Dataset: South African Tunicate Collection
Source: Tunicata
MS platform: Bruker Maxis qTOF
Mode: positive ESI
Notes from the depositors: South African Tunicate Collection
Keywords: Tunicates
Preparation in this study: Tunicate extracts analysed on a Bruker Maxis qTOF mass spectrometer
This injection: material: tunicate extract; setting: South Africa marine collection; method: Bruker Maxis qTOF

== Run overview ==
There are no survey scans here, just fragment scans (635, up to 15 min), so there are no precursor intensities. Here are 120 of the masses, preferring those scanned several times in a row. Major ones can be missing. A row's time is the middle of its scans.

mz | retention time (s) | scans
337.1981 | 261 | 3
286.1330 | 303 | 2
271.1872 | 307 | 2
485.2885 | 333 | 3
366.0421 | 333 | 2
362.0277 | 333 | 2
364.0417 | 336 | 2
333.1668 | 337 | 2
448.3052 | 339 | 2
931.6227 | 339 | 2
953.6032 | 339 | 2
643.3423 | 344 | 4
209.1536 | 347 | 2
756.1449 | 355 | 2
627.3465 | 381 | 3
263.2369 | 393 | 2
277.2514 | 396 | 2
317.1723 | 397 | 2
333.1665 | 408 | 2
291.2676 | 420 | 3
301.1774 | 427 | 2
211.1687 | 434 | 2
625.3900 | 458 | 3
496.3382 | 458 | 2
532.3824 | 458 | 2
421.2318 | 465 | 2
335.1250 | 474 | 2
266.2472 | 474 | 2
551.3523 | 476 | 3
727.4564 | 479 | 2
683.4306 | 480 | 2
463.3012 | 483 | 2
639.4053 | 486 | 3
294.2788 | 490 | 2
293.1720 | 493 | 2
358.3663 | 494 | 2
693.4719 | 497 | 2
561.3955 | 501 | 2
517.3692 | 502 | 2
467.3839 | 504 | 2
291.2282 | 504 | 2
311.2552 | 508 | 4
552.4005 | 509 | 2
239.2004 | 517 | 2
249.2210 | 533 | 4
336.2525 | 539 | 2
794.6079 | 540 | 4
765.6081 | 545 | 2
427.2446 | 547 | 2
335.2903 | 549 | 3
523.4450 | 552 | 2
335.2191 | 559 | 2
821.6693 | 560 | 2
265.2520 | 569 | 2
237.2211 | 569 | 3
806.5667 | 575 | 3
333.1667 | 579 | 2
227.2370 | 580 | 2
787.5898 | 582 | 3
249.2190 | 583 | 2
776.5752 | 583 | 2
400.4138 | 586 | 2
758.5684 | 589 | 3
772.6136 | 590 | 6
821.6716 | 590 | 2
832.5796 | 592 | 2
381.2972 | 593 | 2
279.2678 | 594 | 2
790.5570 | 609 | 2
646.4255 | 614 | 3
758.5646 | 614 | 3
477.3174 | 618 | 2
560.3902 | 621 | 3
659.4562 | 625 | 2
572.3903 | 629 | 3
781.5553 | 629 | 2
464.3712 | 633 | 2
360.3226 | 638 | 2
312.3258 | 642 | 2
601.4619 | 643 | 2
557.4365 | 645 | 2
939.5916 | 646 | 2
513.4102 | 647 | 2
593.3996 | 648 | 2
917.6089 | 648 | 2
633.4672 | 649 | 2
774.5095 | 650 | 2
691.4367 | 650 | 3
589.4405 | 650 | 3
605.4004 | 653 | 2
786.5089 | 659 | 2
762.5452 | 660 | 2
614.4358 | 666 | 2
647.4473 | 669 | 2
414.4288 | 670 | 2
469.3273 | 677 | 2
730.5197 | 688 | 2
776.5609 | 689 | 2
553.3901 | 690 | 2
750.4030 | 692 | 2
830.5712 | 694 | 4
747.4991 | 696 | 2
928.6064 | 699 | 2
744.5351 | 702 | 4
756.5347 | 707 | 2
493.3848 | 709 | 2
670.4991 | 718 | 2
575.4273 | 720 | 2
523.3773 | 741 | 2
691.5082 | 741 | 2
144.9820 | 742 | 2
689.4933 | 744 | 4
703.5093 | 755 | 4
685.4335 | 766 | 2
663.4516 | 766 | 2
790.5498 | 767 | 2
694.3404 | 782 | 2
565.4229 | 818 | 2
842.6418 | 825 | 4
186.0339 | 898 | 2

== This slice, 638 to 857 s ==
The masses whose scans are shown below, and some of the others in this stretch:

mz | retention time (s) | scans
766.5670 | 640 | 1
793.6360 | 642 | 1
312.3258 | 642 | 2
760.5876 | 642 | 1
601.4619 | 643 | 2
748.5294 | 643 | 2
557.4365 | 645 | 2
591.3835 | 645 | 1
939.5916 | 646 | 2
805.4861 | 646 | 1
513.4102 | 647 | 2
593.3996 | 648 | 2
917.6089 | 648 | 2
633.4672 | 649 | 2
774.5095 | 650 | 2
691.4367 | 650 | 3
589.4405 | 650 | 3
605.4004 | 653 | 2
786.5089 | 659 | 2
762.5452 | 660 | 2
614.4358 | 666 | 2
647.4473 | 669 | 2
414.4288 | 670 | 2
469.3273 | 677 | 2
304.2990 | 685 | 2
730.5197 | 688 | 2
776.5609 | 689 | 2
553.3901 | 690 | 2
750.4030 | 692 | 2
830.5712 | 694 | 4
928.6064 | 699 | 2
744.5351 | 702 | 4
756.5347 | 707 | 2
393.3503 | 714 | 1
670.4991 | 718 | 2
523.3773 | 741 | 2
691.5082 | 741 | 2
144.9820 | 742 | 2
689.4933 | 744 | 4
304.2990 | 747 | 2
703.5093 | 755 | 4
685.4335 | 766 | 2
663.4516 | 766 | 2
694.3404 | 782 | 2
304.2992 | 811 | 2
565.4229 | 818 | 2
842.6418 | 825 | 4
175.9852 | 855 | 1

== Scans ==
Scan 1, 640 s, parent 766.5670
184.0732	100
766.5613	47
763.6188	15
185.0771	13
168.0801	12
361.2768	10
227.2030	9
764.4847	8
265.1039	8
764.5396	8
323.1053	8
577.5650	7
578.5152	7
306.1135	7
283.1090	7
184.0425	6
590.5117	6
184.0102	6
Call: Ion formula probably C44H81NO7P+. A better scan would help confirm this.
Peak formulas, by exact mass:
184.0732 C5H15NO4P+
265.1039 C21H13+
283.1090 C14H20O4P+
578.5152 C36H68NO4+ (C8H13O3P lost)

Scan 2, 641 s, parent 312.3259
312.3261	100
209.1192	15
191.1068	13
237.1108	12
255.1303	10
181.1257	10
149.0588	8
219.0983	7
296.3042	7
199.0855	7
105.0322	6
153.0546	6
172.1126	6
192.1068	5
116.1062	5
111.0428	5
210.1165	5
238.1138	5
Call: Ion formula probably C20H42NO+. The call may need more than this one scan.

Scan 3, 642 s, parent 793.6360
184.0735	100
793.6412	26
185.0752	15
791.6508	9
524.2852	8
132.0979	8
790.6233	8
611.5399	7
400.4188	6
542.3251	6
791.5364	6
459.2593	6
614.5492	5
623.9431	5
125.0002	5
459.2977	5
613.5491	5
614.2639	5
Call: C43H90N2O8P+; most likely C43H86NO8P as [M+NH4]+. No structure assigned. A better scan would help confirm this.
Peak formulas, by exact mass:
125.0002 C2H6O4P+
184.0735 C5H15NO4P+
793.6412 C43H90N2O8P+ precursor

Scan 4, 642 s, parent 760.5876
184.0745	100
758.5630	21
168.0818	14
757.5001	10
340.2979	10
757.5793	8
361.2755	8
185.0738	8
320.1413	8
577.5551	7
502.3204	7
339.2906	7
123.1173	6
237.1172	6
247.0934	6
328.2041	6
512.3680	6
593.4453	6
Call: PC 34:1, C42H82NO8P, [M+H]+; phosphatidylcholine by its class-specific fragments. Only the total of carbons and double bonds is known.
Peak formulas, by exact mass:
123.1173 C9H15+
168.0818 C12H10N+
184.0745 C5H15NO4P+
247.0934 C7H20O7P+
320.1413 C17H23NO3P+
339.2906 C21H39O3+
361.2755 C23H37O3+
512.3680 C25H55NO7P+
577.5551 C38H73O3+ (C4H10NO5P lost)

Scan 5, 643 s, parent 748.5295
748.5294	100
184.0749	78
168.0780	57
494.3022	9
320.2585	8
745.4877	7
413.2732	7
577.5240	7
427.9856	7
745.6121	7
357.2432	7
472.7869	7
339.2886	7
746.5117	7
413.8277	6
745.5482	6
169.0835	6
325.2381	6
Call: Ion formula probably C43H75NO7P+. Likely class: Glycerophospholipids.
Peak formulas, by exact mass:
168.0780 C5H15NO3P+
320.2585 C20H34NO2+
325.2381 C19H33O4+
339.2886 C21H39O3+
494.3022 C27H45NO5P+
748.5294 C43H75NO7P+ precursor

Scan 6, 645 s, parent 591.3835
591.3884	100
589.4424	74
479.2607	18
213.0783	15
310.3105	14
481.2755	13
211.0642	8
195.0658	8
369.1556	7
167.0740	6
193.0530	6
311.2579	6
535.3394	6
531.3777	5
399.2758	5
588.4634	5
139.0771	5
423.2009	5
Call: Ion formula probably C32H56NaO8+. A better scan would help confirm this.

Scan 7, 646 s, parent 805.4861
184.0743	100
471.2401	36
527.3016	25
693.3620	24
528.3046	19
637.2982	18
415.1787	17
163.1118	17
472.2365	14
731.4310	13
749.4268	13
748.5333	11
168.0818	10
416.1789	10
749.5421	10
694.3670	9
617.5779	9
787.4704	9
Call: Precursor loses C4H8 to 749.4268.

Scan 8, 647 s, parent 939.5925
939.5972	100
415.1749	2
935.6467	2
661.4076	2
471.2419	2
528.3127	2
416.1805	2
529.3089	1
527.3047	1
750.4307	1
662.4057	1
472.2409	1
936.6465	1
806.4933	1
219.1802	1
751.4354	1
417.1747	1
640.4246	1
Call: [M+Na]+ of C56H84O10; a weak lead is CC(C)(C)c1cc(CCC(=O)OCC(CO)(COC(=O)CCc2cc(C(C)(C)C)c(O)c(C(C)(C)C)c2)COC(=O)CCc2cc(C(C)(C)C)c(O)c(C(C)(C)C)c2)cc(C(C)(C)C)c1O or something close to it. A better scan would help confirm this.
Peak formulas, by exact mass:
471.2419 C27H35O7+
527.3047 C31H43O7+
529.3089 C36H42NaO2+
751.4354 C42H64NaO10+ (C14H20 lost)
939.5972 C56H84NaO10+ precursor
Chance of each structure for C56H84O10 [M+Na]+:
CC(C)(C)c1cc(CCC(=O)OCC(CO)(COC(=O)CCc2cc(C(C)(C)C)c(O)c(C(C)(C)C)c2)COC(=O)CCc2cc(C(C)(C)C)c(O)c(C(C)(C)C)c2)cc(C(C)(C)C)c1O, p=0.31
COCC(COC(=O)CCc1cc(C(C)C)c(O)c(C(C)(C)C)c1)(COC(=O)CCc1cc(C(C)(C)C)c(O)c(C(C)(C)C)c1)COC(=O)CCc1cc(C(C)(C)C)c(O)c(C(C)(C)C)c1, p=0.05
other, p=0.64

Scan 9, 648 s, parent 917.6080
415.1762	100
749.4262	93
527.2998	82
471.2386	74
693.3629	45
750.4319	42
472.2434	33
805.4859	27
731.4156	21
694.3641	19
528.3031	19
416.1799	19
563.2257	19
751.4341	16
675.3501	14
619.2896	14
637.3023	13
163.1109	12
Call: Elutes with scan 8, and the two masses fit one molecule, C56H84O10, as [M+Na]+ there and [M+H]+ here. Tentatively CC(C)(C)c1cc(CCC(=O)OCC(CO)(COC(=O)CCc2cc(C(C)(C)C)c(O)c(C(C)(C)C)c2)COC(=O)CCc2cc(C(C)(C)C)c(O)c(C(C)(C)C)c2)cc(C(C)(C)C)c1O (C56H84O10, [M+H]+).
Peak formulas, by exact mass:
163.1109 C11H15O+
415.1762 C23H27O7+
471.2386 C27H35O7+
527.2998 C31H43O7+
563.2257 C32H35O9+
619.2896 C36H43O9+
637.3023 C36H45O10+
675.3501 C40H51O9+
693.3629 C40H53O10+
731.4156 C44H59O9+ (C12H26O lost)
749.4262 C44H61O10+ (C12H24 lost)
805.4859 C48H69O10+ (C8H16 lost)
Chance of each structure for C56H84O10 [M+H]+:
CC(C)(C)c1cc(CCC(=O)OCC(CO)(COC(=O)CCc2cc(C(C)(C)C)c(O)c(C(C)(C)C)c2)COC(=O)CCc2cc(C(C)(C)C)c(O)c(C(C)(C)C)c2)cc(C(C)(C)C)c1O, p=0.66
other, p=0.34

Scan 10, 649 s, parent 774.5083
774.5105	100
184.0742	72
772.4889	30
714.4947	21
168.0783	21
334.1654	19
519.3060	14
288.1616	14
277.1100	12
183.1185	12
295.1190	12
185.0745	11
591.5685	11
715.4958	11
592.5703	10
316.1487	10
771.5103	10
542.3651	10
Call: phosphatidylcholine; PC 36:8; C44H72NO8P; [M+H]+. Sum composition; the individual chains are not resolved.
Peak formulas, by exact mass:
168.0783 C5H15NO3P+
183.1185 C14H15+
184.0742 C5H15NO4P+
288.1616 C17H22NO3+
519.3060 C26H48O8P+
542.3651 C29H53NO6P+
774.5105 C44H73NO8P+ precursor

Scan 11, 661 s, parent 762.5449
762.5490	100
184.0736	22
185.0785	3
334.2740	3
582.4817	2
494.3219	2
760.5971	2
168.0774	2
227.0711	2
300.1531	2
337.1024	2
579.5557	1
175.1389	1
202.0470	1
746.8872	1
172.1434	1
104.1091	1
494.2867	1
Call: Level 3: PC O-36:7 | C44H76NO7P | [M+H]+.
Peak formulas, by exact mass:
168.0774 C5H15NO3P+
184.0736 C5H15NO4P+
202.0470 C4H13NO6P+
227.0711 C14H11O3+
334.2740 C21H36NO2+
494.3219 C24H49NO7P+
579.5557 C41H71O+ (C3H6NO6P lost)
762.5490 C44H77NO7P+ precursor

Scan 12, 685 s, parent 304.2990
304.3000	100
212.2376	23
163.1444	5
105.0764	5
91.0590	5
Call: The ion is C21H38N+.
Peak formulas, by exact mass:
212.2376 C14H30N+ (C7H8 lost)
304.3000 C21H38N+ precursor

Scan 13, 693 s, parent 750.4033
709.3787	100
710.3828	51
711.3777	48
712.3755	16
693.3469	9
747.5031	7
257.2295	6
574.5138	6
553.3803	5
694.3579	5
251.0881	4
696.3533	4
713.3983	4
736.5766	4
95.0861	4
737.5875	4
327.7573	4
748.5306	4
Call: Level 4: C42H50F2N9O2+.
Peak formulas, by exact mass:
95.0861 C7H11+
257.2295 C16H30FO+
693.3469 C39H43F2N8O2+ (C3H7N lost)
709.3787 C40H47F2N8O2+ (C2H3N lost)

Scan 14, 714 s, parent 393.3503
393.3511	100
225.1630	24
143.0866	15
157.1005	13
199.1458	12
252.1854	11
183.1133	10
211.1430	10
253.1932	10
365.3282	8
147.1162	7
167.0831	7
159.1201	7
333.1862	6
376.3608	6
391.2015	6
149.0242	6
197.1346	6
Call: Small ions: 143.0866 C11H11+. Ranked ion formulas (unconfirmed): C24H45N2O2+, score 0.13.

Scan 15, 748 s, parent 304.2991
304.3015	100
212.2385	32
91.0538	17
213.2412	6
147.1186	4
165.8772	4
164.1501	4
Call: [M]+ of C21H38N: Benzododecinium, CCCCCCCCCCCC[N+](C)(C)Cc1ccccc1, or an isomer much like it. Likely class: Benzene and substituted derivatives.
Peak formulas, by exact mass:
91.0538 C7H7+
212.2385 C14H30N+ (C7H8 lost)
304.3015 C21H38N+ precursor

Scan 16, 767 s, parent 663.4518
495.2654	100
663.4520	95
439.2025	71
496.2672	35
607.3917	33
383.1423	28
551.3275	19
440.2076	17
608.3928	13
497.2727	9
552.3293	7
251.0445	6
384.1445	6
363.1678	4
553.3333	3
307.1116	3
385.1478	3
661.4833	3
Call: Putatively Tris(2,4-di-tert-butylphenyl)phosphate (C42H63O4P, [M+H]+): C(C)(C)(C)c1ccc(OP(=O)(Oc2ccc(C(C)(C)C)cc2C(C)(C)C)Oc2ccc(C(C)(C)C)cc2C(C)(C)C)c(C(C)(C)C)c1.
Peak formulas, by exact mass:
383.1423 C22H24O4P+
439.2025 C26H32O4P+
495.2654 C30H40O4P+ (C12H24 lost)
551.3275 C34H48O4P+ (C8H16 lost)
607.3917 C38H56O4P+ (C4H8 lost)
663.4520 C42H64O4P+ precursor

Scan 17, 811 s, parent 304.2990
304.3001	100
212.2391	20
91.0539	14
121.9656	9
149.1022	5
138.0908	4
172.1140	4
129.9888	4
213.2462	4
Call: The ion is C21H38N+.
Peak formulas, by exact mass:
91.0539 C7H7+
212.2391 C14H30N+ (C7H8 lost)
304.3001 C21H38N+ precursor

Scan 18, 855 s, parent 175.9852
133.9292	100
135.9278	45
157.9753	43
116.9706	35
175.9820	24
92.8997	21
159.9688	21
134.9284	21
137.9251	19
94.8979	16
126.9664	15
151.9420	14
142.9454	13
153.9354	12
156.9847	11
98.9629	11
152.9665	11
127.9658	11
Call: Precursor loses H2O to 157.9753.

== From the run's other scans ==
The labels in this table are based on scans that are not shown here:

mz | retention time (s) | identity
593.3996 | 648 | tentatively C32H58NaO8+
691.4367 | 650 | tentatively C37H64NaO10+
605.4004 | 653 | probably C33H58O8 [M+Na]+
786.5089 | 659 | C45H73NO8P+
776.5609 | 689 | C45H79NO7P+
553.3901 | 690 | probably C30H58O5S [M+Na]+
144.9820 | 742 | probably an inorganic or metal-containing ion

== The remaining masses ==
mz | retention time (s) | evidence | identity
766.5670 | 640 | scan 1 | tentatively C44H81NO7P+
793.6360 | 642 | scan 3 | probably C43H86NO8P [M+NH4]+
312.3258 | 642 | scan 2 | tentatively C20H42NO+
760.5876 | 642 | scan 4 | PC 34:1, C42H82NO8P [M+H]+
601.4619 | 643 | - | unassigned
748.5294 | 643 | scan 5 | tentatively C43H75NO7P+
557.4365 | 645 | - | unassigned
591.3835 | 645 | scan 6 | tentatively C32H56NaO8+
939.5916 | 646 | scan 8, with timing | probably [M+Na]+ of the molecule that gives 917.6089 (C56H84O10), usually a lab contaminant
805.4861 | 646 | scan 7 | unassigned
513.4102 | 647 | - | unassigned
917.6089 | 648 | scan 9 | tentatively CC(C)(C)c1cc(CCC(=O)OCC(CO)(COC(=O)CCc2cc(C(C)(C)C)c(O)c(C(C)(C)C)c2)COC(=O)CCc2cc(C(C)(C)C)c(O)c(C(C)(C)C)c2)cc(C(C)(C)C)c1O, C56H84O10 [M+H]+, usually a lab contaminant
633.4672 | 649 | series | likely a PEG-type polymer or detergent, one of a series 44.026 Da apart in neutral mass
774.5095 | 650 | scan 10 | PC 36:8, C44H72NO8P [M+H]+
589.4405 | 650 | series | likely a PEG-type polymer or detergent, one of a series 44.026 Da apart in neutral mass
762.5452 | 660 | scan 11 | PC O-36:7, C44H76NO7P [M+H]+
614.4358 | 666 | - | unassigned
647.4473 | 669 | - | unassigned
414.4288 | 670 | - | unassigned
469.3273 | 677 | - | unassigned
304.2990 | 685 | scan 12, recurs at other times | C21H38N+ (perhaps background, or a peak's tail)
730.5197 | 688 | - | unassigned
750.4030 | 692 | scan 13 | C42H50F2N9O2+
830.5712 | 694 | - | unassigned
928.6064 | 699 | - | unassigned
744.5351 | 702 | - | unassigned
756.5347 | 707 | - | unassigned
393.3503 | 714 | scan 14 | unassigned
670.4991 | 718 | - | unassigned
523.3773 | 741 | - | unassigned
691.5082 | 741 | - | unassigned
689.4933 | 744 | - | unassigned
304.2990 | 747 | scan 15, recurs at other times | Benzododecinium or an isomer, C21H38N [M]+, usually a lab contaminant (perhaps background, or a peak's tail)
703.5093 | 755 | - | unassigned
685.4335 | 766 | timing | probably [M+Na]+ of the molecule that gives 663.4516 (putatively Tris(2,4-di-tert-butylphenyl)phosphate), usually a lab contaminant
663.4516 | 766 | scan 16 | putatively Tris(2,4-di-tert-butylphenyl)phosphate, C42H63O4P [M+H]+, usually a lab contaminant
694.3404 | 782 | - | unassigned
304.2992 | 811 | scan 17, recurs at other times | C21H38N+ (perhaps background, or a peak's tail)
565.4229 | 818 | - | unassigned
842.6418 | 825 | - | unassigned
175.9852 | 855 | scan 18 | unassigned

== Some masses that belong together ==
- At 648 s, 2 masses probably come from one molecule, tentatively CC(C)(C)c1cc(CCC(=O)OCC(CO)(COC(=O)CCc2cc(C(C)(C)C)c(O)c(C(C)(C)C)c2)COC(=O)CCc2cc(C(C)(C)C)c(O)c(C(C)(C)C)c2)cc(C(C)(C)C)c1O (C56H84O10), usually a lab contaminant: 917.6089 [M+H]+ and 939.5916 [M+Na]+.
- At 766 s, 2 masses probably come from one molecule, putatively Tris(2,4-di-tert-butylphenyl)phosphate (C42H63O4P), usually a lab contaminant: 663.4516 [M+H]+ and 685.4335 [M+Na]+.